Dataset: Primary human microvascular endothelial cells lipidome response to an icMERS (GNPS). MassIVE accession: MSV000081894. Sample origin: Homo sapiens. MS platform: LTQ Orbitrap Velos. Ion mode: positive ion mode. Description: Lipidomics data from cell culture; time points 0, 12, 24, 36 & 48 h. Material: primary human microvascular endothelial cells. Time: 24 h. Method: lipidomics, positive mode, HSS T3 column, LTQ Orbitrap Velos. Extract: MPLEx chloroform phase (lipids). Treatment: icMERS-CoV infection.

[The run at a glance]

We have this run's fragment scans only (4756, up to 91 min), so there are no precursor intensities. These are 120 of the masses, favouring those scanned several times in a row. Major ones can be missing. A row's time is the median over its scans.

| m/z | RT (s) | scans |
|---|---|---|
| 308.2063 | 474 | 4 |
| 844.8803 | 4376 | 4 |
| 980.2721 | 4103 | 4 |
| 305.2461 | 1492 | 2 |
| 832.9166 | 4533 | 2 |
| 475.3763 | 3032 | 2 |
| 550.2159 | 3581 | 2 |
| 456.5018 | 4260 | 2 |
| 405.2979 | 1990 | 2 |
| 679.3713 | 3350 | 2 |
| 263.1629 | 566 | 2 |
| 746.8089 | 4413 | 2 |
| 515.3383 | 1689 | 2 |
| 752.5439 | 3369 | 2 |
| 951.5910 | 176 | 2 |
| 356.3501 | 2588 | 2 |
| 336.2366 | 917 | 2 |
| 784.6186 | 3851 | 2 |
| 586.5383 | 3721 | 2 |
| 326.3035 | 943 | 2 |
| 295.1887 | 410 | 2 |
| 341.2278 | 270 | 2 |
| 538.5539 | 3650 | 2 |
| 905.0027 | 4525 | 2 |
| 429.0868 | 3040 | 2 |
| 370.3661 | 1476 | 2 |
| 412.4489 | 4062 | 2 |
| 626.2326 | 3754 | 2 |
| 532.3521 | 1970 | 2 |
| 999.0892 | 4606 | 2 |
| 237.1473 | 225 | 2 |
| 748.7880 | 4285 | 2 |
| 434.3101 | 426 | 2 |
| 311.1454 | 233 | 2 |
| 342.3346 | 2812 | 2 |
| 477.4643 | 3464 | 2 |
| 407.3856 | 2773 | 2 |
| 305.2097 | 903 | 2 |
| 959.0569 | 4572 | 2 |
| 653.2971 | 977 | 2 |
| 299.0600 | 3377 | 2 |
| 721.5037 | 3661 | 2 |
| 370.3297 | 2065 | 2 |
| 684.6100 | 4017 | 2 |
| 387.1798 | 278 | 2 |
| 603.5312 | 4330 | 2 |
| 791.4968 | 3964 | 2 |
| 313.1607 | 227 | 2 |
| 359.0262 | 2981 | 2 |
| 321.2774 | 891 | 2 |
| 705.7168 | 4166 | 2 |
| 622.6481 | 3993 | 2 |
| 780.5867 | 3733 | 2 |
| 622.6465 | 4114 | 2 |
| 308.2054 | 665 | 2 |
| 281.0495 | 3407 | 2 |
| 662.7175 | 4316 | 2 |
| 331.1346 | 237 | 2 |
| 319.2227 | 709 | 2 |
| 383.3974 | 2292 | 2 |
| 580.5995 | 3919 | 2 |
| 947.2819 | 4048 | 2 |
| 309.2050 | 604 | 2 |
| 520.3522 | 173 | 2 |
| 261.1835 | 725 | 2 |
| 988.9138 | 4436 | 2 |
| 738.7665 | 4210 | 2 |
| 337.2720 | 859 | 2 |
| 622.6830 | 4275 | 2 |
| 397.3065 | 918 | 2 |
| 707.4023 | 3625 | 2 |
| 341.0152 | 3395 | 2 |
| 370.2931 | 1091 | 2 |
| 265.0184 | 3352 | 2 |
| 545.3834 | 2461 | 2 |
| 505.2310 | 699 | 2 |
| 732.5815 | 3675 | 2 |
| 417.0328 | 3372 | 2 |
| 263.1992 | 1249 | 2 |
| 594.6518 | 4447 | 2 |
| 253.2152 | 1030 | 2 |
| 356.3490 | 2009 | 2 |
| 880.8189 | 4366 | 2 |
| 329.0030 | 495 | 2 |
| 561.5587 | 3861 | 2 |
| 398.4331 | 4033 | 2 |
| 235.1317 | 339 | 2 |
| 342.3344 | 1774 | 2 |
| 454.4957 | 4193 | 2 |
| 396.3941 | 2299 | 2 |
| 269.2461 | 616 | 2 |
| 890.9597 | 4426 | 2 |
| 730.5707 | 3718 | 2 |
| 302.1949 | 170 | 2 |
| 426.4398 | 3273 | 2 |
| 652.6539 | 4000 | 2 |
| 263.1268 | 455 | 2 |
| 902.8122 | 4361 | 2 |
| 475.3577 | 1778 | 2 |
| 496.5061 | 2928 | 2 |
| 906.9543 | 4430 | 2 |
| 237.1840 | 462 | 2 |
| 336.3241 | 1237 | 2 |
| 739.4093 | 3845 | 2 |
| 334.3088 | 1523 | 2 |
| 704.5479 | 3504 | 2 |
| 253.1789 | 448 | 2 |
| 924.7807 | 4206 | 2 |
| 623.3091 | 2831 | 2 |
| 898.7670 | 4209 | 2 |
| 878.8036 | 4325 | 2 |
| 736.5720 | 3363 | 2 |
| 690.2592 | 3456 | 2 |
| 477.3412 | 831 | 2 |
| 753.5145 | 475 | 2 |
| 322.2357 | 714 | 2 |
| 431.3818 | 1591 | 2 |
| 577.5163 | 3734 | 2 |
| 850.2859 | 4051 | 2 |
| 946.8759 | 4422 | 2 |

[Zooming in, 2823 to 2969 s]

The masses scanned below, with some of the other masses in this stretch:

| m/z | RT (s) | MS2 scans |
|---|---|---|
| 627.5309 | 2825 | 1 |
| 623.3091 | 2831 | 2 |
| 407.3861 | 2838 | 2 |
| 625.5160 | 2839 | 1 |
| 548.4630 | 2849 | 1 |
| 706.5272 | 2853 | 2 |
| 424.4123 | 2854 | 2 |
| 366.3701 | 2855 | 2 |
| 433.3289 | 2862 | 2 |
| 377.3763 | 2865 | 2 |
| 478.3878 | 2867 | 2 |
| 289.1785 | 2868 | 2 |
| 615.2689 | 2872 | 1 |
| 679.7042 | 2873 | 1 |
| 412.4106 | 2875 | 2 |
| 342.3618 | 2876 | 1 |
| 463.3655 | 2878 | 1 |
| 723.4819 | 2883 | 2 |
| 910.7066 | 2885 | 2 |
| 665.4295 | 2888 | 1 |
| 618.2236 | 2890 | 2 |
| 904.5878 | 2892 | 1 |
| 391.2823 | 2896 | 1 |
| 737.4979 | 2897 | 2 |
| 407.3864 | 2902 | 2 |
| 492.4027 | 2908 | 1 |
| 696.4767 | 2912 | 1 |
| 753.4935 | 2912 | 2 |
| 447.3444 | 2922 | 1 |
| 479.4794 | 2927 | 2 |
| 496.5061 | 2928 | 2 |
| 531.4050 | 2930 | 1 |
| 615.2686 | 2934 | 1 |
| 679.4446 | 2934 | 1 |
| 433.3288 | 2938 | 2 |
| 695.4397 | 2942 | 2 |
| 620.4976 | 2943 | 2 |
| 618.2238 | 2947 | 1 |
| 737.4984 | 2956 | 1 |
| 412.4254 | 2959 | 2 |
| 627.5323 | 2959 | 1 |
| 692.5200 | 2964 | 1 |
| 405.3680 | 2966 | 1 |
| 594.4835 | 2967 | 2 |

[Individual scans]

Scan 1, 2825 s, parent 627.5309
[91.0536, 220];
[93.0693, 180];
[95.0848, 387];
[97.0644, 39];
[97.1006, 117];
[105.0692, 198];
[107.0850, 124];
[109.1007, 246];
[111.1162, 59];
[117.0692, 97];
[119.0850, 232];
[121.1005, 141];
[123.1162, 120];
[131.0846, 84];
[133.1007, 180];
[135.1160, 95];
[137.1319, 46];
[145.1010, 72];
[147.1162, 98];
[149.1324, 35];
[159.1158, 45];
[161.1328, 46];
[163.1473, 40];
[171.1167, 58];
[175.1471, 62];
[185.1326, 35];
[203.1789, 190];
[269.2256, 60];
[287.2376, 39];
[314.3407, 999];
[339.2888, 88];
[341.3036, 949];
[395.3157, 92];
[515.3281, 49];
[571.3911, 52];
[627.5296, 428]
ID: The ion is C41H71O4+. (p = 0.96). Class: Glycerolipids.
Peaks:
91.0536 = C7H7+
93.0693 = C7H9+
95.0848 = C7H11+
97.1006 = C7H13+
105.0692 = C8H9+
107.0850 = C8H11+
109.1007 = C8H13+
111.1162 = C8H15+
117.0692 = C9H9+
119.0850 = C9H11+
121.1005 = C9H13+
123.1162 = C9H15+
131.0846 = C10H11+
133.1007 = C10H13+
135.1160 = C10H15+
137.1319 = C10H17+
145.1010 = C11H13+
147.1162 = C11H15+
159.1158 = C12H15+
161.1328 = C12H17+
171.1167 = C13H15+
175.1471 = C13H19+
203.1789 = C15H23+
269.2256 = C20H29+
339.2888 = C21H39O3+
341.3036 = C21H41O3+
395.3157 = C24H43O4+
627.5296 = C41H71O4+ (precursor)

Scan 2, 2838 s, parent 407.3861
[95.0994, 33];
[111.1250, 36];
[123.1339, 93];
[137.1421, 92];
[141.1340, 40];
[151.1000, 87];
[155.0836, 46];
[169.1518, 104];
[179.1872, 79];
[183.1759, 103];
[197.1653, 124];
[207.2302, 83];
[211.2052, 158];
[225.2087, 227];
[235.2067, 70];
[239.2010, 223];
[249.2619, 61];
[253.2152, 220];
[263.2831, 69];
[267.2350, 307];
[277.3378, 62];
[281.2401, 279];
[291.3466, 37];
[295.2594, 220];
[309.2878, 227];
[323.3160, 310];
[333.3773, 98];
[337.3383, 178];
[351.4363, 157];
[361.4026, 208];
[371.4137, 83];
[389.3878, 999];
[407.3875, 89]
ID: The ion is C27H51O2+. A better scan would help confirm this. Much of the strong signal is not assigned to this ion.

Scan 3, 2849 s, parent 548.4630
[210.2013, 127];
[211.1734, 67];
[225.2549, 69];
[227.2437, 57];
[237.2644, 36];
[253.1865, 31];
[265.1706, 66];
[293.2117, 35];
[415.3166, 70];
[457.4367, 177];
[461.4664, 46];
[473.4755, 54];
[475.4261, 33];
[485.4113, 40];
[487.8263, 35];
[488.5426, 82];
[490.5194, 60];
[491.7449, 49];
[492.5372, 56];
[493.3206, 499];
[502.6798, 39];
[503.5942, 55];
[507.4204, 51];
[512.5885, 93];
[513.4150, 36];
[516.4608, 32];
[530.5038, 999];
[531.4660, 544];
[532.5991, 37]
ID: Ion formula probably C34H62NO4+. A better scan would help confirm this. Much of the strong signal is not assigned to this ion.

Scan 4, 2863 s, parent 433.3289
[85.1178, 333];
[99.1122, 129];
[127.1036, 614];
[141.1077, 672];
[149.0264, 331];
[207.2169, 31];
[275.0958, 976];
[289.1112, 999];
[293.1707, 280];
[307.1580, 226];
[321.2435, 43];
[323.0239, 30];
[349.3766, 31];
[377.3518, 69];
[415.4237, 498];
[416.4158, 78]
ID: The ion is C27H45O4+. A better scan would help confirm this. Much of the strong signal is not assigned to this ion.

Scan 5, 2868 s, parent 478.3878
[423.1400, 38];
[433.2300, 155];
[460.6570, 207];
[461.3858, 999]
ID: Formula candidates: C29H52NO4+ 0.23.

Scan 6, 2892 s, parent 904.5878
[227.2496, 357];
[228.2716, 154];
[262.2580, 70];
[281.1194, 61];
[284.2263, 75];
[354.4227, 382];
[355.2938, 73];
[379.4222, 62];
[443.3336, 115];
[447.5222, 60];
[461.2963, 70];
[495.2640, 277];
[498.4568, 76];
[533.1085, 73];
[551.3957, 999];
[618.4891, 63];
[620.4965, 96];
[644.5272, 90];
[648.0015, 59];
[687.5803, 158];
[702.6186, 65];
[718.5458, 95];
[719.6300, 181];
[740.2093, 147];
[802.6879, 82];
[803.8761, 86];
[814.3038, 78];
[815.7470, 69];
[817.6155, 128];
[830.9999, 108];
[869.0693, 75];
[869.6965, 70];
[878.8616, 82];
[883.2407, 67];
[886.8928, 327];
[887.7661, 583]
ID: Ion formula probably C47H87NO13P+. A better scan would help confirm this.

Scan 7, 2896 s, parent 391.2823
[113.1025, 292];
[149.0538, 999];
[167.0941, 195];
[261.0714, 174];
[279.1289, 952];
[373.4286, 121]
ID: Ion formula probably C24H39O4+. A better scan would help confirm this. Much of the strong signal is not assigned to this ion.

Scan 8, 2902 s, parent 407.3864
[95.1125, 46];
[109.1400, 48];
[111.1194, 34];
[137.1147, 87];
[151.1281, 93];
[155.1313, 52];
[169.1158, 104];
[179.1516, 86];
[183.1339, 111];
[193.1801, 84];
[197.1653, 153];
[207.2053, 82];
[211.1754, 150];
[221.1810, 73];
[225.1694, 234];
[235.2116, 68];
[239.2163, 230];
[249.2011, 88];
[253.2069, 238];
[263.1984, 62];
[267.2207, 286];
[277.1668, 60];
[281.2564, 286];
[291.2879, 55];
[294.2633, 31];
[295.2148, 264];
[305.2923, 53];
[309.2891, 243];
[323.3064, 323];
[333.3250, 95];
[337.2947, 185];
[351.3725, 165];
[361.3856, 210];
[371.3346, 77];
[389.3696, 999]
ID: Ion formula probably C27H51O2+. A better scan would help confirm this. Much of the strong signal is not assigned to this ion.

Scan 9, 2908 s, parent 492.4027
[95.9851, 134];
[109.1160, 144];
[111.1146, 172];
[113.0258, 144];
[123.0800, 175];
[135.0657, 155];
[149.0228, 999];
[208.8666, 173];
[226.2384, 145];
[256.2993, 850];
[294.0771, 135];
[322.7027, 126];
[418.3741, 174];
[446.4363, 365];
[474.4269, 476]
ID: By mass alone: 135.0657 C6H7N4+, 123.0800 C8H11O+.

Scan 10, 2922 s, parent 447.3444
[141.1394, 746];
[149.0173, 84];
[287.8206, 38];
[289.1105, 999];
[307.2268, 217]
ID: Ion formula probably C28H47O4+. Much of the strong signal is not assigned to this ion.

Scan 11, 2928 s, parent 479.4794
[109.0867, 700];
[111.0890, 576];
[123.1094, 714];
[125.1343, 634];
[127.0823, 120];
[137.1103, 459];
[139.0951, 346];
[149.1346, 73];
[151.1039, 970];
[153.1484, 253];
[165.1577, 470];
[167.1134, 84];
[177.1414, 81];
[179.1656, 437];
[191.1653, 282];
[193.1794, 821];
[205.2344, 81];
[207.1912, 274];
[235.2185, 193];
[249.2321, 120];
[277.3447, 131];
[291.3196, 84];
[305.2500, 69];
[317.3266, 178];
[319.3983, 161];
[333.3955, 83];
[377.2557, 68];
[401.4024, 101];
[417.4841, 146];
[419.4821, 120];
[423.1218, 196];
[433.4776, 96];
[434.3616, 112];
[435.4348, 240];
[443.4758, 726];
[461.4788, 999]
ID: Ion formula probably C32H63O2+. A better scan would help confirm this. Much of the strong signal is not assigned to this ion.

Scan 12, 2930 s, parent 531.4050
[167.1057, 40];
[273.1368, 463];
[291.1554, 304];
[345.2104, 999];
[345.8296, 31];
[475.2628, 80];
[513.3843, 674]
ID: Ion formula probably C30H59O5S+. A better scan would help confirm this. Much of the strong signal is not assigned to this ion.

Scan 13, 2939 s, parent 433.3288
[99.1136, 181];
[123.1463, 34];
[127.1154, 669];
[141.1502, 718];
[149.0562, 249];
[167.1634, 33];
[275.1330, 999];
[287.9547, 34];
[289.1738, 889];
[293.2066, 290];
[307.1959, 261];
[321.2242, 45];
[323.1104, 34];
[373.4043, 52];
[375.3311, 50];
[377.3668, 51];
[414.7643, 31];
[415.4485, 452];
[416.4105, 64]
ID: The ion is C27H45O4+. A better scan would help confirm this. Much of the strong signal is not assigned to this ion.

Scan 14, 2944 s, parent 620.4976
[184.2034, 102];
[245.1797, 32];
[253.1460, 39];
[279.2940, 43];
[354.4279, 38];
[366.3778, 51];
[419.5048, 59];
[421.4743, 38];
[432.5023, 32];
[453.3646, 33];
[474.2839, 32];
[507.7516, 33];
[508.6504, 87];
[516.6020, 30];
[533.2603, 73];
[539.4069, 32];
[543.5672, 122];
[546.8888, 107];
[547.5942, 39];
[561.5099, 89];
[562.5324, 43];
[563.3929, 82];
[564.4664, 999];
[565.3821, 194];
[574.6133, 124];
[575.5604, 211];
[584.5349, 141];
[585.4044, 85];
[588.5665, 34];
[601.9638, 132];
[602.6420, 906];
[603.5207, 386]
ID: The ion is C34H71NO6P+. A better scan would help confirm this.

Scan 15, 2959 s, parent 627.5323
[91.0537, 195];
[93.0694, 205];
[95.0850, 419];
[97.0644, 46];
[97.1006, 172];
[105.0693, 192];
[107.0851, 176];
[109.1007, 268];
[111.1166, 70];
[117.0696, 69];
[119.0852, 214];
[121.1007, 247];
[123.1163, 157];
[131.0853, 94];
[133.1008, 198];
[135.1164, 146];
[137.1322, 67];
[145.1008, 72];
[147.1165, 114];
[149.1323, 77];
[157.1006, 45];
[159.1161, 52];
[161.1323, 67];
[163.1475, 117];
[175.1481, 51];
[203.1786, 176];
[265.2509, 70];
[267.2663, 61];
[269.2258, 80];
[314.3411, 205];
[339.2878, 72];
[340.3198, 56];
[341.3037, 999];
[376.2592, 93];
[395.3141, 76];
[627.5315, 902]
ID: Ion C41H71O4+, likely [M+H-H2O]+ of C41H72O5; structure open. (p = 0.86). Class: Glycerolipids.
Peaks:
91.0537 = C7H7+
93.0694 = C7H9+
95.0850 = C7H11+
97.0644 = C6H9O+
97.1006 = C7H13+
105.0693 = C8H9+
107.0851 = C8H11+
109.1007 = C8H13+
111.1166 = C8H15+
117.0696 = C9H9+
119.0852 = C9H11+
121.1007 = C9H13+
123.1163 = C9H15+
131.0853 = C10H11+
133.1008 = C10H13+
135.1164 = C10H15+
137.1322 = C10H17+
145.1008 = C11H13+
147.1165 = C11H15+
149.1323 = C11H17+
157.1006 = C12H13+
159.1161 = C12H15+
161.1323 = C12H17+
163.1475 = C12H19+
175.1481 = C13H19+
203.1786 = C15H23+
265.2509 = C18H33O+
267.2663 = C18H35O+
269.2258 = C20H29+
339.2878 = C21H39O3+
341.3037 = C21H41O3+
395.3141 = C24H43O4+
627.5315 = C41H71O4+ (precursor)

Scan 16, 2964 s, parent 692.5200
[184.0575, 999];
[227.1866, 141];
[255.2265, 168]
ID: Ion formula probably C37H75NO8P+. A better scan would help confirm this.

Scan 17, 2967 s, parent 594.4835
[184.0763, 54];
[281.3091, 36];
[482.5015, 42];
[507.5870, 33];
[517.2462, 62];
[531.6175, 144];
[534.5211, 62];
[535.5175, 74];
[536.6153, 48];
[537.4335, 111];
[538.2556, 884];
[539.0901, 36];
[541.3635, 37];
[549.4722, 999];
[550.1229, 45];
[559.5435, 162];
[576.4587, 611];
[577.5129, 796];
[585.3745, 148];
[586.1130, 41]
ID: The ion is C32H69NO6P+. A better scan would help confirm this. Much of the strong signal is not assigned to this ion.

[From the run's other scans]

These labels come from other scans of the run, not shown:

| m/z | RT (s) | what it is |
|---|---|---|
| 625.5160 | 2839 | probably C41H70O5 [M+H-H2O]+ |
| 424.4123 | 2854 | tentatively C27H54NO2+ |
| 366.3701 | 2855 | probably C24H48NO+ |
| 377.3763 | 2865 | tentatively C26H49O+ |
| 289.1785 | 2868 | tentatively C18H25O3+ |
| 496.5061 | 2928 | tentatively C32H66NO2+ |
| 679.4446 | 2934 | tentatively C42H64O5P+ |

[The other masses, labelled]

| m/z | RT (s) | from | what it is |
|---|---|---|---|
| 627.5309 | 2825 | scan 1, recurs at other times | C41H71O4+ (perhaps background, or a peak's tail) |
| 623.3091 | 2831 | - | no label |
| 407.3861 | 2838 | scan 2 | probably C27H51O2+ (the spectrum may be mixed) |
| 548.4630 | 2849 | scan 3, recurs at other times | tentatively C34H62NO4+ (the spectrum may be mixed) (perhaps background, or a peak's tail) |
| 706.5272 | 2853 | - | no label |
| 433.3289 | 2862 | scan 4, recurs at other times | probably C27H45O4+ (the spectrum may be mixed) (perhaps background, or a peak's tail) |
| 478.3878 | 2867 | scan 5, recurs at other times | no label (perhaps background, or a peak's tail) |
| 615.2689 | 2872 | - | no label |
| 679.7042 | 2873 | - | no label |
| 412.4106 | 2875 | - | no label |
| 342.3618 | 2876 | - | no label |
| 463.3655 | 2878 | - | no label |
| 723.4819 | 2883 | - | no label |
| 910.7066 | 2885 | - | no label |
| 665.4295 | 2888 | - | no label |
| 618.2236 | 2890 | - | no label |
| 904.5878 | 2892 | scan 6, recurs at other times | tentatively C47H87NO13P+ (perhaps background, or a peak's tail) |
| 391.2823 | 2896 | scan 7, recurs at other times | tentatively C24H39O4+ (the spectrum may be mixed) (perhaps background, or a peak's tail) |
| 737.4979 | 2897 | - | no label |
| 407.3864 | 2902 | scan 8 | tentatively C27H51O2+ (the spectrum may be mixed) |
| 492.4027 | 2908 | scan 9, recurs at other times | no label (perhaps background, or a peak's tail) |
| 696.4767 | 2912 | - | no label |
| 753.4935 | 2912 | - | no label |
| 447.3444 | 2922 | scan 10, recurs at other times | tentatively C28H47O4+ (the spectrum may be mixed) (perhaps background, or a peak's tail) |
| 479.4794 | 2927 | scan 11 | tentatively C32H63O2+ (the spectrum may be mixed) |
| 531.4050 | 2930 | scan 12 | tentatively C30H59O5S+ (the spectrum may be mixed) |
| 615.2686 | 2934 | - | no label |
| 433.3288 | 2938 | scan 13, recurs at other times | probably C27H45O4+ (the spectrum may be mixed) (perhaps background, or a peak's tail) |
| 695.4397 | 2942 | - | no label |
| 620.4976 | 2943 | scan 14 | probably C34H71NO6P+ |
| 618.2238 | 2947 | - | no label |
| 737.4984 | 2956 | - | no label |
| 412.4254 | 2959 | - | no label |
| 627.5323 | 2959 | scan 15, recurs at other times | probably C41H72O5 [M+H-H2O]+ (perhaps background, or a peak's tail) |
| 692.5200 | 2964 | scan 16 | tentatively C37H75NO8P+ |
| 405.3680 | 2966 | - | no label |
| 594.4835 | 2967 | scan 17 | probably C32H69NO6P+ (the spectrum may be mixed) |